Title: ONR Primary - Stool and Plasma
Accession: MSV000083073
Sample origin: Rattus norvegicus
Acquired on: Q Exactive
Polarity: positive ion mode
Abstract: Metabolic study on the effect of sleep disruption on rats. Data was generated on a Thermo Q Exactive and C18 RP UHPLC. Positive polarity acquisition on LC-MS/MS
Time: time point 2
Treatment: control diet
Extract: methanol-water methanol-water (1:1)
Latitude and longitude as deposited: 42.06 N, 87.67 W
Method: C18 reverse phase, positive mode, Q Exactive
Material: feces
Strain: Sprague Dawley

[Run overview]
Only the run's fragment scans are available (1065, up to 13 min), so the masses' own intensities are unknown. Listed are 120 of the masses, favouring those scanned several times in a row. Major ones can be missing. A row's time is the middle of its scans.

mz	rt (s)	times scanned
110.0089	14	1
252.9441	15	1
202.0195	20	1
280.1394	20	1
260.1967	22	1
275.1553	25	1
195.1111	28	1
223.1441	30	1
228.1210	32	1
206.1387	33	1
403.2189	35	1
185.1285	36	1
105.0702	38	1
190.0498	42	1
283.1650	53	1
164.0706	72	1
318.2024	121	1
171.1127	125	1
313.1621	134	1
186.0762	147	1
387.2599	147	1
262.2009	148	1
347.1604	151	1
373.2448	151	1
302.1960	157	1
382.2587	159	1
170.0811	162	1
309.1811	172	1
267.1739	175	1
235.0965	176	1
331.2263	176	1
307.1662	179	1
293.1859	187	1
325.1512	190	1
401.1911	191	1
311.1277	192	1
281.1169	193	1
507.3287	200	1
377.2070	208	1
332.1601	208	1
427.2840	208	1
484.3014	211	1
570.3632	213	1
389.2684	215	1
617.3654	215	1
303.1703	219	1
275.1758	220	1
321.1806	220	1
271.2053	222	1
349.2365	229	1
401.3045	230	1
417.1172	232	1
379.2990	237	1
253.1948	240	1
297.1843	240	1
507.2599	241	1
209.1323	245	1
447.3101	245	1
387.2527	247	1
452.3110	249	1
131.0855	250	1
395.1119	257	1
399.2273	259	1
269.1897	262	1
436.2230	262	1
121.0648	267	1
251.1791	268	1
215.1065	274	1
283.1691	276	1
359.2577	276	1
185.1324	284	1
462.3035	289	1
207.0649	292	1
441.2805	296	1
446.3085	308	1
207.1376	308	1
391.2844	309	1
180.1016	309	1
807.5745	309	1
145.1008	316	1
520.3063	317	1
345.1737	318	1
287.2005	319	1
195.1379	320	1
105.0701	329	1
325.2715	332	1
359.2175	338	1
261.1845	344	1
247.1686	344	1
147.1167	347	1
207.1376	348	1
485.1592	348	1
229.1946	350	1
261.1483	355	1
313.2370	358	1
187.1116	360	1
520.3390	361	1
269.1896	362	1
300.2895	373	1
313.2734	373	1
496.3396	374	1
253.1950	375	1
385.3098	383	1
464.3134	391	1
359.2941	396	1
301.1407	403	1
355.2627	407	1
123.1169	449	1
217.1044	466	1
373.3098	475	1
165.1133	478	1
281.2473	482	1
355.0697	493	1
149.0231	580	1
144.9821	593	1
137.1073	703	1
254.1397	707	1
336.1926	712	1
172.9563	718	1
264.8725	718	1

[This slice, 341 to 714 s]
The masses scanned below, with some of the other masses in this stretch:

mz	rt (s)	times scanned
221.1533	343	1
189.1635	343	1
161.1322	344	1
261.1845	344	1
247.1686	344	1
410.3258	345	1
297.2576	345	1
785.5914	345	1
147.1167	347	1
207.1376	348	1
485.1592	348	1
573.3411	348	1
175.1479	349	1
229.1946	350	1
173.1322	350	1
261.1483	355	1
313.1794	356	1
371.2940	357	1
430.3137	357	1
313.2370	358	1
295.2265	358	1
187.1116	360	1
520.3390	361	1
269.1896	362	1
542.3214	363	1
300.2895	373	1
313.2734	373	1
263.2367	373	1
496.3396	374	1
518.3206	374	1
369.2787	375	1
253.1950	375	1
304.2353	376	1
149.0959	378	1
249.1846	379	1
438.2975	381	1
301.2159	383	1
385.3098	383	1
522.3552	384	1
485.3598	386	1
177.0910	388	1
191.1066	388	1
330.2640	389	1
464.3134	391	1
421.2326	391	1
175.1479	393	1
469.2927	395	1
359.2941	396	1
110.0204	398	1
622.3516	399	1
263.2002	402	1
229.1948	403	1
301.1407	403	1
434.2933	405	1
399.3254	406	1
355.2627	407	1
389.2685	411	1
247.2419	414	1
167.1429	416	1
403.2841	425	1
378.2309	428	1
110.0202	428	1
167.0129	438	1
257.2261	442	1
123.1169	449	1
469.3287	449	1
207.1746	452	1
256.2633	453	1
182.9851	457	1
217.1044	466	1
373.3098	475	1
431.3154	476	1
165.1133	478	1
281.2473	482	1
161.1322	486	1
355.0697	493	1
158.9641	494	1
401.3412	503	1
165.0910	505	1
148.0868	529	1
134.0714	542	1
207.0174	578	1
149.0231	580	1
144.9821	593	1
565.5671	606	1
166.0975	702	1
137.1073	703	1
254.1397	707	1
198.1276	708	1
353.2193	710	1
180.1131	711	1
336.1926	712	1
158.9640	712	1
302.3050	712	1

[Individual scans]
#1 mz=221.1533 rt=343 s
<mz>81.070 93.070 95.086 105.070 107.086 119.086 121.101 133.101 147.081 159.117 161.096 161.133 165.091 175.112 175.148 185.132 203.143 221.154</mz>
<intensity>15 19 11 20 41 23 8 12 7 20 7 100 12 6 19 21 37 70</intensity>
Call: Composition C14H21O2+; not identified further.
Peaks:
221.154 C14H21O2+ (precursor)
203.143 C14H19O+ (H2O lost)
185.132 C14H17+ (2 H2O lost)
175.148 C13H19+ (CH2O2 lost)
175.112 C12H15O+ (C2H6O lost)
165.091 C10H13O2+ (C4H8 lost)
161.133 C12H17+ (C2H4O2 lost)
161.096 C11H13O+ (C3H8O lost)
159.117 C12H15+ (C2H6O2 lost)
147.081 C10H11O+ (C4H10O lost)
133.101 C10H13+ (C4H8O2 lost)
121.101 C9H13+
119.086 C9H11+
107.086 C8H11+
105.070 C8H9+
95.086 C7H11+
93.070 C7H9+
81.070 C6H9+

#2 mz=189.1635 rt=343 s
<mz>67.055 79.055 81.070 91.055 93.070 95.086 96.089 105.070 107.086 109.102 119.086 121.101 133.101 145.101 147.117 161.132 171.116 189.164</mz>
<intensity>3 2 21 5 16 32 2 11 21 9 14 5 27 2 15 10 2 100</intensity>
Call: Composition C14H21+; not identified further.
Peaks:
189.164 C14H21+ (precursor)
161.132 C12H17+ (C2H4 lost)
147.117 C11H15+ (C3H6 lost)
145.101 C11H13+ (C3H8 lost)
133.101 C10H13+ (C4H8 lost)
121.101 C9H13+ (C5H8 lost)
119.086 C9H11+ (C5H10 lost)
109.102 C8H13+ (C6H8 lost)
107.086 C8H11+ (C6H10 lost)
105.070 C8H9+ (C6H12 lost)
95.086 C7H11+ (C7H10 lost)
93.070 C7H9+ (C7H12 lost)
91.055 C7H7+ (C7H14 lost)
81.070 C6H9+
79.055 C6H7+
67.055 C5H7+

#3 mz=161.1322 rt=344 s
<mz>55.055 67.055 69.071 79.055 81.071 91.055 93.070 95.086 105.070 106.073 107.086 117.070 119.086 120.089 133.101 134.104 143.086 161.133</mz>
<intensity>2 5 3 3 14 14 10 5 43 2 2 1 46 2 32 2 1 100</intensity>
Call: Composition C12H17+; not identified further.
Peaks:
161.133 C12H17+ (precursor)
133.101 C10H13+ (C2H4 lost)
119.086 C9H11+ (C3H6 lost)
107.086 C8H11+ (C4H6 lost)
105.070 C8H9+ (C4H8 lost)
95.086 C7H11+ (C5H6 lost)
93.070 C7H9+ (C5H8 lost)
91.055 C7H7+ (C5H10 lost)
81.071 C6H9+ (C6H8 lost)
79.055 C6H7+ (C6H10 lost)
69.071 C5H9+ (C7H8 lost)
67.055 C5H7+ (C7H10 lost)

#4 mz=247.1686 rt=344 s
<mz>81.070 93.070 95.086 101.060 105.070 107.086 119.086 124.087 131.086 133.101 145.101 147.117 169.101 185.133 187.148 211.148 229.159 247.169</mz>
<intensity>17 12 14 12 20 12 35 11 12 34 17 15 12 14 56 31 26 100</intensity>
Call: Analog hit: 7-methylidene-10-oxo-4-propan-2-ylundec-5-enoic acid | C=C(C=CC(CCC(=O)O)C(C)C)CCC(C)=O | [M+H-H2O]+ | delta +12.0000 | +C. Ion formula C16H23O2+. The scaffold is a hypothesis.
Peaks:
247.169 C16H23O2+ (precursor)
229.159 C16H21O+ (H2O lost)
211.148 C16H19+ (2 H2O lost)
187.148 C14H19+ (C2H4O2 lost)
185.133 C14H17+ (C2H6O2 lost)
169.101 C13H13+
147.117 C11H15+
145.101 C11H13+
133.101 C10H13+
131.086 C10H11+
119.086 C9H11+
107.086 C8H11+
105.070 C8H9+
101.060 C5H9O2+
95.086 C7H11+
93.070 C7H9+
81.070 C6H9+

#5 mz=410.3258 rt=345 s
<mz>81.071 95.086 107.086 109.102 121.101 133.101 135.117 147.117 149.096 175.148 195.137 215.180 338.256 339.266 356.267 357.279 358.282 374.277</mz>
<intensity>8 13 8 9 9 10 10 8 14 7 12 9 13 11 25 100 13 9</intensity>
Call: Tentative: ChenoDeoxyCholic acid (C24H40O4, [M+NH4]+), CC(CCC(=O)O)C1CCC2C3C(O)CC4CC(O)CCC4(C)C3CCC12C, or a close isomer. Ambiguous: Deoxycholic acid (CC(CCC(=O)O)C1CCC2C3CCC4CC(O)CCC4(C)C3CC(O)C12C) fits too.
Peaks:
357.279 C24H37O2+ (2 H2O + NH3 lost)
215.180 C16H23+
175.148 C13H19+
147.117 C11H15+
135.117 C10H15+
133.101 C10H13+
121.101 C9H13+
109.102 C8H13+
107.086 C8H11+
95.086 C7H11+
81.071 C6H9+

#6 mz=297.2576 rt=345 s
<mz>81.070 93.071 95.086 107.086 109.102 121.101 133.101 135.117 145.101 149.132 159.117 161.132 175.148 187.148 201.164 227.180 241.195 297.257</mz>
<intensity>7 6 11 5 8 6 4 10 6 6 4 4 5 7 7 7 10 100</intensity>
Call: Composition C22H33+; not identified further.
Peaks:
297.257 C22H33+ (precursor)
241.195 C18H25+ (C4H8 lost)
227.180 C17H23+ (C5H10 lost)
201.164 C15H21+ (C7H12 lost)
187.148 C14H19+
175.148 C13H19+
161.132 C12H17+
159.117 C12H15+
149.132 C11H17+
145.101 C11H13+
135.117 C10H15+
133.101 C10H13+
121.101 C9H13+
109.102 C8H13+
107.086 C8H11+
95.086 C7H11+
93.071 C7H9+
81.070 C6H9+

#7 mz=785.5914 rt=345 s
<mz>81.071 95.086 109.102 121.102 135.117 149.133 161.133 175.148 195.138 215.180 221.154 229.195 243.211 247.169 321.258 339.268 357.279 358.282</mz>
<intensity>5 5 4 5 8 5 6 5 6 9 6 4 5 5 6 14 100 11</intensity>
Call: Appears at about the same time as scan 5, and the two masses fit one molecule, C24H40O4, as [M+NH4]+ there and [2M+H]+ here. That would make the ion C48H81O8+.
Peaks:
357.279 C24H37O2+
339.268 C24H35O+
321.258 C24H33+
247.169 C16H23O2+
243.211 C18H27+
229.195 C17H25+
221.154 C14H21O2+
215.180 C16H23+
195.138 C12H19O2+
175.148 C13H19+
161.133 C12H17+
149.133 C11H17+
135.117 C10H15+
121.102 C9H13+
109.102 C8H13+
95.086 C7H11+
81.071 C6H9+

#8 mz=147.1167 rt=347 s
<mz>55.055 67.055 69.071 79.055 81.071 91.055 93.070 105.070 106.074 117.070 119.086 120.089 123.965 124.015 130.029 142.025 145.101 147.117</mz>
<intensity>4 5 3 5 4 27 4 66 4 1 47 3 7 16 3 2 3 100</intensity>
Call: Composition C11H15+; not identified further.
Peaks:
147.117 C11H15+ (precursor)
119.086 C9H11+ (C2H4 lost)
105.070 C8H9+ (C3H6 lost)
93.070 C7H9+ (C4H6 lost)
91.055 C7H7+ (C4H8 lost)
81.071 C6H9+ (C5H6 lost)
79.055 C6H7+ (C5H8 lost)
69.071 C5H9+ (C6H6 lost)
67.055 C5H7+ (C6H8 lost)
55.055 C4H7+ (C7H8 lost)

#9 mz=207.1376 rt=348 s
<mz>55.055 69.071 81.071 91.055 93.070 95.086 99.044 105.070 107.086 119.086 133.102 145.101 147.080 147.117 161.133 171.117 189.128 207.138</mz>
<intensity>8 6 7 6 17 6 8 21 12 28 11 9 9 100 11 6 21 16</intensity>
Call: Composition C13H19O2+; not identified further.
Peaks:
207.138 C13H19O2+ (precursor)
189.128 C13H17O+ (H2O lost)
171.117 C13H15+ (2 H2O lost)
161.133 C12H17+ (CH2O2 lost)
147.117 C11H15+ (C2H4O2 lost)
147.080 C10H11O+ (C3H8O lost)
145.101 C11H13+ (C2H6O2 lost)
133.102 C10H13+ (C3H6O2 lost)
119.086 C9H11+ (C4H8O2 lost)
107.086 C8H11+
105.070 C8H9+
99.044 C5H7O2+
95.086 C7H11+
93.070 C7H9+
91.055 C7H7+
81.071 C6H9+
69.071 C5H9+
55.055 C4H7+

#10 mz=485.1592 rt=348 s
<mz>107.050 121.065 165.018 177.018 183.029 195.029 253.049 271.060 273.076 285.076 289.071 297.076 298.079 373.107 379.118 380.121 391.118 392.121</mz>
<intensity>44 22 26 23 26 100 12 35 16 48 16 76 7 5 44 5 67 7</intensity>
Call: C29H25O7+; most likely C29H24O7 as [M+H]+. No structure assigned. Likely class: Diarylheptanoids.
Peaks:
391.118 C23H19O6+ (C6H6O lost)
379.118 C22H19O6+
373.107 C23H17O5+
297.076 C17H13O5+
289.071 C15H13O6+
285.076 C16H13O5+
273.076 C15H13O5+
271.060 C15H11O5+
253.049 C15H9O4+
195.029 C9H7O5+
183.029 C8H7O5+
177.018 C9H5O4+
165.018 C8H5O4+
121.065 C8H9O+
107.050 C7H7O+

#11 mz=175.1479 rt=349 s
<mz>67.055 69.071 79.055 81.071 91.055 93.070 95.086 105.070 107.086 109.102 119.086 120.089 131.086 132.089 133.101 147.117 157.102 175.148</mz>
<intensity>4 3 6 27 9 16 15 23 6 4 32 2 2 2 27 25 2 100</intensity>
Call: Composition C13H19+; not identified further.
Peaks:
175.148 C13H19+ (precursor)
147.117 C11H15+ (C2H4 lost)
133.101 C10H13+ (C3H6 lost)
131.086 C10H11+ (C3H8 lost)
119.086 C9H11+ (C4H8 lost)
109.102 C8H13+ (C5H6 lost)
107.086 C8H11+ (C5H8 lost)
105.070 C8H9+ (C5H10 lost)
95.086 C7H11+ (C6H8 lost)
93.070 C7H9+ (C6H10 lost)
91.055 C7H7+ (C6H12 lost)
81.071 C6H9+ (C7H10 lost)
79.055 C6H7+ (C7H12 lost)
69.071 C5H9+
67.055 C5H7+

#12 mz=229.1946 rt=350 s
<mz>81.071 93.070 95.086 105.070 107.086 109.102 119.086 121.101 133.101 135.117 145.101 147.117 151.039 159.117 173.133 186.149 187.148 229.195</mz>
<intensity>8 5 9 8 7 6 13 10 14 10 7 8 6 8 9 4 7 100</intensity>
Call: Composition C17H25+; not identified further.
Peaks:
229.195 C17H25+ (precursor)
187.148 C14H19+ (C3H6 lost)
173.133 C13H17+ (C4H8 lost)
159.117 C12H15+ (C5H10 lost)
147.117 C11H15+ (C6H10 lost)
145.101 C11H13+ (C6H12 lost)
135.117 C10H15+ (C7H10 lost)
133.101 C10H13+ (C7H12 lost)
121.101 C9H13+
119.086 C9H11+
109.102 C8H13+
107.086 C8H11+
105.070 C8H9+
95.086 C7H11+
93.070 C7H9+
81.071 C6H9+

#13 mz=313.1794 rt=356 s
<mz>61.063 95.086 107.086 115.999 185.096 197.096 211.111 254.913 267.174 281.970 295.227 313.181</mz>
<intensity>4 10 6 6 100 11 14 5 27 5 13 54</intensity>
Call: C20H25O3+; most likely C20H24O3 as [M+H]+. No structure assigned.
Peaks:
313.181 C20H25O3+ (precursor)
267.174 C19H23O+ (CH2O2 lost)
211.111 C15H15O+
197.096 C14H13O+
185.096 C13H13O+
107.086 C8H11+
95.086 C7H11+
Structure candidates, most likely first:
C=C(C)c1ccc2c(c1)C(=O)CC1C(C)(C(=O)O)CCCC21C as [M+H]+ (in silico) (0.15)
15-Hydroxy-7-oxodehydroabietic acid, CC(C)(O)c1ccc2c(c1)C(=O)CC1C(C)(C(=O)O)CCCC21C as [M+H-H2O]+ (0.03)
something else (0.82)

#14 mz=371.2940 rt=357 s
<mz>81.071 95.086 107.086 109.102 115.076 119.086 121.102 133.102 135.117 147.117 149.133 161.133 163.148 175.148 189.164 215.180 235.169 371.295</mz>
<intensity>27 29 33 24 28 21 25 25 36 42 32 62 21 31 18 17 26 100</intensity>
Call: Composition C25H39O2+; not identified further.
Peaks:
371.295 C25H39O2+ (precursor)
235.169 C15H23O2+
215.180 C16H23+
189.164 C14H21+
175.148 C13H19+
163.148 C12H19+
161.133 C12H17+
149.133 C11H17+
147.117 C11H15+
135.117 C10H15+
133.102 C10H13+
121.102 C9H13+
119.086 C9H11+
115.076 C6H11O2+
109.102 C8H13+
107.086 C8H11+
95.086 C7H11+
81.071 C6H9+

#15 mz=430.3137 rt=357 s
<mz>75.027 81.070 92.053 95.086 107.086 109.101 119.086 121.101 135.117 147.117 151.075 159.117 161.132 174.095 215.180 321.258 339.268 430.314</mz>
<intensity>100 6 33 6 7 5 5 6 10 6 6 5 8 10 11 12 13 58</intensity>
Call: C27H44NOS+; most likely C27H47NO3S as [M+H-2H2O]+. No structure assigned.
Peaks:
430.314 C27H44NOS+ (precursor)
339.268 C24H35O+ (C3H9NS lost)
321.258 C24H33+
215.180 C16H23+
174.095 C8H16NOS+
161.132 C12H17+
159.117 C12H15+
147.117 C11H15+
135.117 C10H15+
121.101 C9H13+
119.086 C9H11+
109.101 C8H13+
107.086 C8H11+
95.086 C7H11+
92.053 C3H10NS+
81.070 C6H9+
75.027 C3H7S+
Structure candidates for C27H47NO3S [M+H-2H2O]+, most likely first:
CSCCNC(=O)CCC(C)C1CCC2C3C(O)CC4CC(O)CCC4(C)C3CCC12C (0.24)
CSCCNC(=O)CCC(C)C1CCC2C3CC(O)C4CC(O)CCC4(C)C3CCC12C (in silico) (0.11)
CSCCNC(=O)CCC(C)C1CCC2C3CCC4CC(O)CCC4(C)C3CC(O)C12C (0.04)
something else (0.61)

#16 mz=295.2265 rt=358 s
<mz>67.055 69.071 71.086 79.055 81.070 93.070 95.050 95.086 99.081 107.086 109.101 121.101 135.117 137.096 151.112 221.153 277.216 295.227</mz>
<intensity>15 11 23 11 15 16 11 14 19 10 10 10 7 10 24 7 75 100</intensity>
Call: Composition C18H31O3+; not identified further.
Peaks:
295.227 C18H31O3+ (precursor)
277.216 C18H29O2+ (H2O lost)
221.153 C14H21O2+ (C4H10O lost)
151.112 C10H15O+
137.096 C9H13O+
135.117 C10H15+
121.101 C9H13+
109.101 C8H13+
107.086 C8H11+
99.081 C6H11O+
95.086 C7H11+
95.050 C6H7O+
93.070 C7H9+
81.070 C6H9+
79.055 C6H7+
71.086 C5H11+
69.071 C5H9+
67.055 C5H7+

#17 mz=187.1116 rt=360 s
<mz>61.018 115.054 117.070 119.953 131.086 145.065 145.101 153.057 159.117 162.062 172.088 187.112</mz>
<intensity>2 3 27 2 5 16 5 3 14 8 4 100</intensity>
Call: Composition C13H15O+; not identified further.
Peaks:
187.112 C13H15O+ (precursor)
172.088 C12H12O+•
159.117 C12H15+ (CO lost)
145.101 C11H13+ (C2H2O lost)
145.065 C10H9O+ (C3H6 lost)
131.086 C10H11+ (C3H4O lost)
117.070 C9H9+ (C4H6O lost)
115.054 C9H7+ (C4H8O lost)

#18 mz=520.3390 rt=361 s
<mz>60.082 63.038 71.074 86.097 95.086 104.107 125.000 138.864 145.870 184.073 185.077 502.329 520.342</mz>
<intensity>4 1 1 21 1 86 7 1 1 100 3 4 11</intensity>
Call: Fragments are those of a lysophosphatidylcholine. Mass fits LPC 18:2, C26H50NO7P, as [M+H]+. Double-bond position and branching are not determined.
Peaks:
520.342 C26H51NO7P+ (precursor)
184.073 C5H15NO4P+
125.000 C2H6O4P+
104.107 C5H14NO+
86.097 C5H12N+
60.082 C3H10N+

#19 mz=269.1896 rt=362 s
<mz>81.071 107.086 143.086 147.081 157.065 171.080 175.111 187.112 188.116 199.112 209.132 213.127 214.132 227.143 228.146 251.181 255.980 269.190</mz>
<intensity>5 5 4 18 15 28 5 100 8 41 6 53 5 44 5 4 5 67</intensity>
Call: Composition C19H25O+; not identified further. Likely class: Prenol lipids.
Peaks:
269.190 C19H25O+ (precursor)
227.143 C16H19O+ (C3H6 lost)
213.127 C15H17O+ (C4H8 lost)
209.132 C16H17+ (C3H8O lost)
199.112 C14H15O+ (C5H10 lost)
187.112 C13H15O+ (C6H10 lost)
175.111 C12H15O+ (C7H10 lost)
171.080 C12H11O+ (C7H14 lost)
157.065 C11H9O+
147.081 C10H11O+
107.086 C8H11+
81.071 C6H9+

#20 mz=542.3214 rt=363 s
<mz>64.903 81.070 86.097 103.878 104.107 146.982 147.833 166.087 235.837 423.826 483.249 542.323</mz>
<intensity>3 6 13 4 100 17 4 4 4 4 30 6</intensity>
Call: Comes out with scan 18, and together they fit one molecule, C26H50NO7P, as [M+H]+ there and [M+Na]+ here. That would make the ion C26H50NNaO7P+.
Peaks:
542.323 C26H50NNaO7P+ (precursor)
483.249 C23H41NaO7P+ (C3H9N lost)
146.982 C2H5NaO4P+
104.107 C5H14NO+
86.097 C5H12N+
81.070 C6H9+

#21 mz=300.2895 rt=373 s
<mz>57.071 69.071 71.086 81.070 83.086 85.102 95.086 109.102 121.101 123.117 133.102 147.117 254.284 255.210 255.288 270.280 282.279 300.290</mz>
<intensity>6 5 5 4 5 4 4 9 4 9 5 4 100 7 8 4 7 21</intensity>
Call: C18H38NO2+; most likely C18H37NO2 as [M+H]+. No structure assigned.
Peaks:
300.290 C18H38NO2+ (precursor)
270.280 C17H36NO+ (CH2O lost)
254.284 C17H36N+ (CH2O2 lost)
147.117 C11H15+
133.102 C10H13+
123.117 C9H15+
109.102 C8H13+
83.086 C6H11+
71.086 C5H11+
69.071 C5H9+
57.071 C4H9+
Structure candidates for C18H37NO2 [M+H]+, most likely first:
2-aminooctadecanoic acid, CCCCCCCCCCCCCCCCC(N)C(=O)O (0.06)
3-dehydro-sphinganine, CCCCCCCCCCCCCCCC(=O)C(N)CO (0.05)
something else (0.89)

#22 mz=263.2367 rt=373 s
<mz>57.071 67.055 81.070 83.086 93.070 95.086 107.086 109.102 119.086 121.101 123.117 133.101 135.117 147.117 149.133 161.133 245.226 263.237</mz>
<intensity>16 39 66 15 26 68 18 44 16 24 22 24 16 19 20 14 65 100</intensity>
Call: Composition C18H31O+; not identified further. Likely class: Fatty Acyls. May be an in-source fragment.
Peaks:
263.237 C18H31O+ (precursor)
245.226 C18H29+ (H2O lost)
161.133 C12H17+
149.133 C11H17+
147.117 C11H15+
135.117 C10H15+
133.101 C10H13+
123.117 C9H15+
121.101 C9H13+
119.086 C9H11+
109.102 C8H13+
107.086 C8H11+
95.086 C7H11+
93.070 C7H9+
83.086 C6H11+
81.070 C6H9+
67.055 C5H7+
57.071 C4H9+

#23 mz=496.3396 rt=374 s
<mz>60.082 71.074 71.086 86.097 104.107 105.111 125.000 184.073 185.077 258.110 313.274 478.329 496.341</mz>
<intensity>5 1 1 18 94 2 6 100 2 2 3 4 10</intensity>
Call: Lipid: LPC 16:0 (C24H50NO7P, [M+H]+). The spectrum gives chain length, not branching or attachment site.
Peaks:
496.341 C24H51NO7P+ (precursor)
478.329 C24H49NO6P+ (H2O lost)
184.073 C5H15NO4P+
125.000 C2H6O4P+
104.107 C5H14NO+
86.097 C5H12N+
60.082 C3H10N+

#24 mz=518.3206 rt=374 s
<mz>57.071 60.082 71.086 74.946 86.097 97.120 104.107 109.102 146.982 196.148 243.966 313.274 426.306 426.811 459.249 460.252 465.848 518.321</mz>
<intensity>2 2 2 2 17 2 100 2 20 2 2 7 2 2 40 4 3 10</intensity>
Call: Comes out with scan 23, and the two masses fit one molecule, C24H50NO7P, as [M+H]+ there and [M+Na]+ here. [M+Na]+ of LPC 16:0, C24H50NO7P; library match, given at the level the spectrum supports. Branching and the place of the chain on the backbone are not determined.
Peaks:
518.321 C24H50NNaO7P+ (precursor)
459.249 C21H41NaO7P+ (C3H9N lost)
313.274 C19H37O3+
146.982 C2H5NaO4P+
104.107 C5H14NO+
86.097 C5H12N+
71.086 C5H11+
60.082 C3H10N+
57.071 C4H9+

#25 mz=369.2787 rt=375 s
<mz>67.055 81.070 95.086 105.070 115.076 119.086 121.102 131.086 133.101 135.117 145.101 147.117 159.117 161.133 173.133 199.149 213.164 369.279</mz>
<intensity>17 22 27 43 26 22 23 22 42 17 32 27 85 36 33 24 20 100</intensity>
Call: Composition C25H37O2+; not identified further.
Peaks:
369.279 C25H37O2+ (precursor)
213.164 C16H21+
199.149 C15H19+
173.133 C13H17+
161.133 C12H17+
159.117 C12H15+
147.117 C11H15+
145.101 C11H13+
135.117 C10H15+
133.101 C10H13+
131.086 C10H11+
121.102 C9H13+
119.086 C9H11+
115.076 C6H11O2+
105.070 C8H9+
95.086 C7H11+
81.070 C6H9+
67.055 C5H7+

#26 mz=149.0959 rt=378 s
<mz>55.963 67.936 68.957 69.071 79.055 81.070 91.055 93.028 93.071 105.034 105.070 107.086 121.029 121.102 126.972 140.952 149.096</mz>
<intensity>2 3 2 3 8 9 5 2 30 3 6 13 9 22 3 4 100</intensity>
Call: Composition C10H13O+; not identified further.
Peaks:
149.096 C10H13O+ (precursor)
121.102 C9H13+ (CO lost)
107.086 C8H11+ (C2H2O lost)
105.070 C8H9+ (C2H4O lost)
105.034 C7H5O+ (C3H8 lost)
93.071 C7H9+ (C3H4O lost)
91.055 C7H7+ (C3H6O lost)
81.070 C6H9+ (C4H4O lost)
79.055 C6H7+ (C4H6O lost)
69.071 C5H9+ (C5H4O lost)

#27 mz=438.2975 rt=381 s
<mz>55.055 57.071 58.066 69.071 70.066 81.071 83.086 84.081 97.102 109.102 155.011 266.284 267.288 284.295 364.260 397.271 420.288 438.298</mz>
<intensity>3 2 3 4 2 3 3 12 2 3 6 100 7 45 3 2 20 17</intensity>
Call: Lipid LPE O-16:1 (C21H44NO6P, [M+H]+), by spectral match. The chain is known only by its carbons and double bonds.
Peaks:
438.298 C21H45NO6P+ (precursor)
420.288 C21H43NO5P+ (H2O lost)
284.295 C18H38NO+
266.284 C18H36N+
155.011 C3H8O5P+
97.102 C7H13+
84.081 C5H10N+
83.086 C6H11+
81.071 C6H9+

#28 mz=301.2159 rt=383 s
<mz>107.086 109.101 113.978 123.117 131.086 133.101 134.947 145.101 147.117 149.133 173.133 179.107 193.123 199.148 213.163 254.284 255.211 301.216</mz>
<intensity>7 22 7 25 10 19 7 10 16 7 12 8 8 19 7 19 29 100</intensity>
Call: Composition C20H29O2+; not identified further.
Peaks:
301.216 C20H29O2+ (precursor)
255.211 C19H27+ (CH2O2 lost)
199.148 C15H19+
193.123 C12H17O2+
179.107 C11H15O2+
173.133 C13H17+
149.133 C11H17+
147.117 C11H15+
145.101 C11H13+
133.101 C10H13+
131.086 C10H11+
123.117 C9H15+
109.101 C8H13+
107.086 C8H11+

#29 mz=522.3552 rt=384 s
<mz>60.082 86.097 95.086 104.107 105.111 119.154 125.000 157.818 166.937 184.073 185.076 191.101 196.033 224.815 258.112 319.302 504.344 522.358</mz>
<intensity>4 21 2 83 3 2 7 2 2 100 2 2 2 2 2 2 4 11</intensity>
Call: Level 3: LPC 18:1 | C26H52NO7P | [M+H]+. Double-bond position and branching are not determined.
Peaks:
522.358 C26H53NO7P+ (precursor)
184.073 C5H15NO4P+
125.000 C2H6O4P+
104.107 C5H14NO+
86.097 C5H12N+
60.082 C3H10N+

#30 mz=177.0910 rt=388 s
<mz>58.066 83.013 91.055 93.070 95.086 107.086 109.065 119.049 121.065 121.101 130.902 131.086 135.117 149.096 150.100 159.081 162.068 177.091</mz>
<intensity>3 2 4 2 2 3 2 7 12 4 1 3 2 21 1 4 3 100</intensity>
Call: Composition C11H13O2+; not identified further.
Peaks:
177.091 C11H13O2+ (precursor)
162.068 C10H10O2+•
159.081 C11H11O+ (H2O lost)
149.096 C10H13O+ (CO lost)
131.086 C10H11+ (CH2O2 lost)
121.101 C9H13+ (C2O2 lost)
121.065 C8H9O+ (C3H4O lost)
119.049 C8H7O+ (C3H6O lost)
109.065 C7H9O+ (C4H4O lost)
107.086 C8H11+ (C3H2O2 lost)
95.086 C7H11+ (C4H2O2 lost)
93.070 C7H9+ (C4H4O2 lost)
91.055 C7H7+ (C4H6O2 lost)
83.013 C4H3O2+ (C7H10 lost)

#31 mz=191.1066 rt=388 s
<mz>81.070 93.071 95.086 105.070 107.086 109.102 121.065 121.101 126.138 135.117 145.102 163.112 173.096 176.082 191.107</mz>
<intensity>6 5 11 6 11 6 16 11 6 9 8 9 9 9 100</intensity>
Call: Composition C12H15O2+; not identified further.
Peaks:
191.107 C12H15O2+ (precursor)
173.096 C12H13O+ (H2O lost)
163.112 C11H15O+ (CO lost)
145.102 C11H13+ (CH2O2 lost)
135.117 C10H15+ (C2O2 lost)
121.101 C9H13+ (C3H2O2 lost)
121.065 C8H9O+ (C4H6O lost)
109.102 C8H13+ (C4H2O2 lost)
107.086 C8H11+ (C4H4O2 lost)
105.070 C8H9+ (C4H6O2 lost)
95.086 C7H11+ (C5H4O2 lost)
93.071 C7H9+ (C5H6O2 lost)
81.070 C6H9+

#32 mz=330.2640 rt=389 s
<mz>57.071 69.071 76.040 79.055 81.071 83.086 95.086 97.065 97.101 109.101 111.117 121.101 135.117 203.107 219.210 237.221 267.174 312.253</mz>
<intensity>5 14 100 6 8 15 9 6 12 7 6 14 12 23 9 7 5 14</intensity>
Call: C18H35NO4, [M+H]+: 3-hydroxyhexadecanoyl glycine or an isomer (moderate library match). CCCCCCCCCCCCCC(O)CC(=O)NCC(=O)O Chain isomers are possible.
Peaks:
312.253 C18H34NO3+ (H2O lost)
237.221 C16H29O+ (C2H7NO3 lost)
219.210 C16H27+
135.117 C10H15+
121.101 C9H13+
111.117 C8H15+
109.101 C8H13+
97.101 C7H13+
97.065 C6H9O+
95.086 C7H11+
83.086 C6H11+
81.071 C6H9+
79.055 C6H7+
76.040 C2H6NO2+
69.071 C5H9+
57.071 C4H9+

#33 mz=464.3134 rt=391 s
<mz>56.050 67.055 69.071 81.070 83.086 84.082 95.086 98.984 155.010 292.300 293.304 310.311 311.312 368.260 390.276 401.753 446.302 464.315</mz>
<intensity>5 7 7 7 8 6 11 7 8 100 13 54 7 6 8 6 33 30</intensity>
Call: C23H47NO6P+; most likely C23H46NO6P as [M+H]+. No structure assigned. Likely class: Glycerophospholipids.
Peaks:
464.315 C23H47NO6P+ (precursor)
390.276 C20H41NO4P+ (C3H6O2 lost)
310.311 C20H40NO+
292.300 C20H38N+
155.010 C3H8O5P+
98.984 H4O4P+
95.086 C7H11+
84.082 C5H10N+
83.086 C6H11+
81.070 C6H9+
69.071 C5H9+
67.055 C5H7+
56.050 C3H6N+
Structure candidates for C23H46NO6P [M+H]+, most likely first:
CCCCCC=CCC=CCCCCCCCCNCCOP(=O)(O)OCC(O)CO (in silico) (0.13)
something else (0.87)

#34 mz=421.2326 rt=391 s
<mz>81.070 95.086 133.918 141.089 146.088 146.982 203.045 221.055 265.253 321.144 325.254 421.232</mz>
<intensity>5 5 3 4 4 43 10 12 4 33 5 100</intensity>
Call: C18H39NaO7P+; most likely C18H39O7P as [M+Na]+. No structure assigned.
Peaks:
421.232 C18H39NaO7P+ (precursor)
321.144 C12H27NaO6P+
221.055 C6H15NaO5P+
203.045 C6H13NaO4P+
146.982 C2H5NaO4P+
141.089 C6H14NaO2+
95.086 C7H11+
81.070 C6H9+
Structure candidates for C18H39O7P [M+Na]+, most likely first:
Tri(butoxyethyl)phosphate, CCCCOCCOP(=O)(OCCOCCCC)OCCOCCCC (0.17)
something else (0.83)

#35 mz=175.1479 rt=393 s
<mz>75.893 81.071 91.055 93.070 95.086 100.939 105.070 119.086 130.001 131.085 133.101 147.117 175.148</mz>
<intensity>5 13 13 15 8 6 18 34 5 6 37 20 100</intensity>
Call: Composition C13H19+; not identified further.
Peaks:
175.148 C13H19+ (precursor)
147.117 C11H15+ (C2H4 lost)
133.101 C10H13+ (C3H6 lost)
131.085 C10H11+ (C3H8 lost)
119.086 C9H11+ (C4H8 lost)
105.070 C8H9+ (C5H10 lost)
95.086 C7H11+ (C6H8 lost)
93.070 C7H9+ (C6H10 lost)
91.055 C7H7+ (C6H12 lost)
81.071 C6H9+ (C7H10 lost)
Structure candidates for C13H20O [M+H-H2O]+, most likely first:
2,5,5-trimethyl-1,3,6,7-tetrahydronaphthalen-2-ol, CC1(O)CC=C2C(=CCCC2(C)C)C1 (0.12)
CC1=CC2=CC(O)CC(C)(C)C2CC1 (in silico) (0.03)
something else (0.85)

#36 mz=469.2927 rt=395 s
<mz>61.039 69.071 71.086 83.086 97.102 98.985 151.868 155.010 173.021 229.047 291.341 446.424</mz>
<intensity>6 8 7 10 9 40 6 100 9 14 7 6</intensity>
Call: [M+H]+ of LPG O-16:1, C22H45O8P.
Peaks:
229.047 C6H14O7P+
173.021 C3H10O6P+
155.010 C3H8O5P+
98.985 H4O4P+
97.102 C7H13+
83.086 C6H11+
71.086 C5H11+
69.071 C5H9+

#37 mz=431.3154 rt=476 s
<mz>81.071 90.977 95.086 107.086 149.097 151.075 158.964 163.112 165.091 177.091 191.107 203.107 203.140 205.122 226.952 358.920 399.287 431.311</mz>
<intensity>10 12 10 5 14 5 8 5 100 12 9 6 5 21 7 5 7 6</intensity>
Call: Composition C27H43O4+; not identified further. Likely class: Prenol lipids.
Peaks:
205.122 C13H17O2+
203.107 C13H15O2+
191.107 C12H15O2+
177.091 C11H13O2+
165.091 C10H13O2+
163.112 C11H15O+
151.075 C9H11O2+
149.097 C10H13O+
107.086 C8H11+
95.086 C7H11+
81.071 C6H9+

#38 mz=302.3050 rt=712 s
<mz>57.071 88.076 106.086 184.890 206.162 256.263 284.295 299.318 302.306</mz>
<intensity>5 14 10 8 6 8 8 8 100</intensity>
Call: Composition C18H40NO2+; not identified further.
Peaks:
302.306 C18H40NO2+ (precursor)
284.295 C18H38NO+ (H2O lost)
106.086 C4H12NO2+
88.076 C4H10NO+
57.071 C4H9+

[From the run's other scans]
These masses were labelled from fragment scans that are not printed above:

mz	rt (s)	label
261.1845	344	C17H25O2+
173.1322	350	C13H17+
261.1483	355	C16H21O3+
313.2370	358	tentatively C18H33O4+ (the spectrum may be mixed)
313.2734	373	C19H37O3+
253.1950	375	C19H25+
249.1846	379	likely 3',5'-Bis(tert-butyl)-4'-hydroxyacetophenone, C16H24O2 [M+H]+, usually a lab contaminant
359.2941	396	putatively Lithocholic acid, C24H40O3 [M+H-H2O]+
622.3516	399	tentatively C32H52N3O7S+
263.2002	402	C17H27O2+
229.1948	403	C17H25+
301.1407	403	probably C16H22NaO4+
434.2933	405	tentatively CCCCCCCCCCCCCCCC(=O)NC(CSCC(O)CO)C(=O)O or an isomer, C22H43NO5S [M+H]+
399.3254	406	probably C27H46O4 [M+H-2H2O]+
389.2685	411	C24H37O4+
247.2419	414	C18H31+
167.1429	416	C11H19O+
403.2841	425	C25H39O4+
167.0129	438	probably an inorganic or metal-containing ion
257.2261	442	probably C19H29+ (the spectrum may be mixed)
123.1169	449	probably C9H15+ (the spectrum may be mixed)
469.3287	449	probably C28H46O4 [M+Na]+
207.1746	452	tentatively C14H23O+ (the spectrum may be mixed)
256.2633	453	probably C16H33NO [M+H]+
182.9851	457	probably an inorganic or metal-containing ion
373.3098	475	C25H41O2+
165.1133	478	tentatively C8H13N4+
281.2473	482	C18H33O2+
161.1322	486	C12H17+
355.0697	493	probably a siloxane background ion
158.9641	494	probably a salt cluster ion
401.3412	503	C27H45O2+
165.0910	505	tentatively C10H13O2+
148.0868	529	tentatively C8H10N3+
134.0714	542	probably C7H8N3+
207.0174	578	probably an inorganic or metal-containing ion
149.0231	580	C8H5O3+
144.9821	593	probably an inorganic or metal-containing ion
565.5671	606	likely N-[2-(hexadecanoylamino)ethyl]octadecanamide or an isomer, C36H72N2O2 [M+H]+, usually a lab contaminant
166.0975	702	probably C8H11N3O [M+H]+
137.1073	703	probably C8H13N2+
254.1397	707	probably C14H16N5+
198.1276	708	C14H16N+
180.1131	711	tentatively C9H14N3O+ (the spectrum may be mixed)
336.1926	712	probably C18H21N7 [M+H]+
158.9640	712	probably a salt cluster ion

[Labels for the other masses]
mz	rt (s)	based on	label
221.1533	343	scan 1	C14H21O2+
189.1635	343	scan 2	C14H21+
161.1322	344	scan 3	C12H17+
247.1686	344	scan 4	C16H23O2+
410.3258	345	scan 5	tentatively ChenoDeoxyCholic acid or an isomer, C24H40O4 [M+NH4]+
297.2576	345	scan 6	C22H33+
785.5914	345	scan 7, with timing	probably [2M+H]+ of the molecule that gives 410.3258 (tentatively ChenoDeoxyCholic acid or an isomer)
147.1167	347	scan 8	C11H15+
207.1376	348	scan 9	C13H19O2+
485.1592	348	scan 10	probably C29H24O7 [M+H]+
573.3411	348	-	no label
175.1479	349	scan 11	C13H19+
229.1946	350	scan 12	C17H25+
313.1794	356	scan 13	probably C20H24O3 [M+H]+
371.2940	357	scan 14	C25H39O2+
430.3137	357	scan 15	probably C27H47NO3S [M+H-2H2O]+
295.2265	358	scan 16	C18H31O3+
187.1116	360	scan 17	C13H15O+
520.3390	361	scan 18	LPC 18:2, C26H50NO7P [M+H]+
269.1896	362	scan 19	C19H25O+
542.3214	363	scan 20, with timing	probably [M+Na]+ of the molecule that gives 520.3390 (LPC 18:2)
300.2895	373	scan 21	probably C18H37NO2 [M+H]+
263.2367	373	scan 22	C18H31O+
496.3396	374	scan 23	LPC 16:0, C24H50NO7P [M+H]+
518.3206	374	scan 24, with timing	probably [M+Na]+ of the molecule that gives 496.3396 (LPC 16:0)
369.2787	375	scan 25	C25H37O2+
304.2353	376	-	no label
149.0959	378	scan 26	C10H13O+
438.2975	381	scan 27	putatively LPE O-16:1, C21H44NO6P [M+H]+
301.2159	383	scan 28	C20H29O2+
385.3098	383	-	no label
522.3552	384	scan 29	LPC 18:1, C26H52NO7P [M+H]+
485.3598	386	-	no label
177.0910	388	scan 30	C11H13O2+
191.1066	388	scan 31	C12H15O2+
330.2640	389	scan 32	tentatively 3-hydroxyhexadecanoyl glycine or an isomer, C18H35NO4 [M+H]+
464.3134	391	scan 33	probably C23H46NO6P [M+H]+
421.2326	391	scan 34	probably C18H39O7P [M+Na]+
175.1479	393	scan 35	C13H19+
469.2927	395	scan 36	LPG O-16:1, C22H45O8P [M+H]+
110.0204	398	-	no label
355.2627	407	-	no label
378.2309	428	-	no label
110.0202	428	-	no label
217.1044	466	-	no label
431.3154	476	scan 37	C27H43O4+
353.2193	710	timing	probably [M+NH4]+ of the molecule that gives 336.1926 (C18H21N7)
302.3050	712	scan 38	C18H40NO2+

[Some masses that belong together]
- At 345 s, 2 masses probably come from one molecule, tentatively ChenoDeoxyCholic acid or an isomer (C24H40O4): 410.3258 [M+NH4]+ and 785.5914 [2M+H]+.
- At 361 s, 2 masses probably come from one molecule, LPC 18:2 (C26H50NO7P): 520.3390 [M+H]+ and 542.3214 [M+Na]+.
- At 374 s, 2 masses probably come from one molecule, LPC 16:0 (C24H50NO7P): 496.3396 [M+H]+ and 518.3206 [M+Na]+.
- At 712 s, 2 masses probably come from one molecule, C18H21N7: 336.1926 [M+H]+ and 353.2193 [M+NH4]+.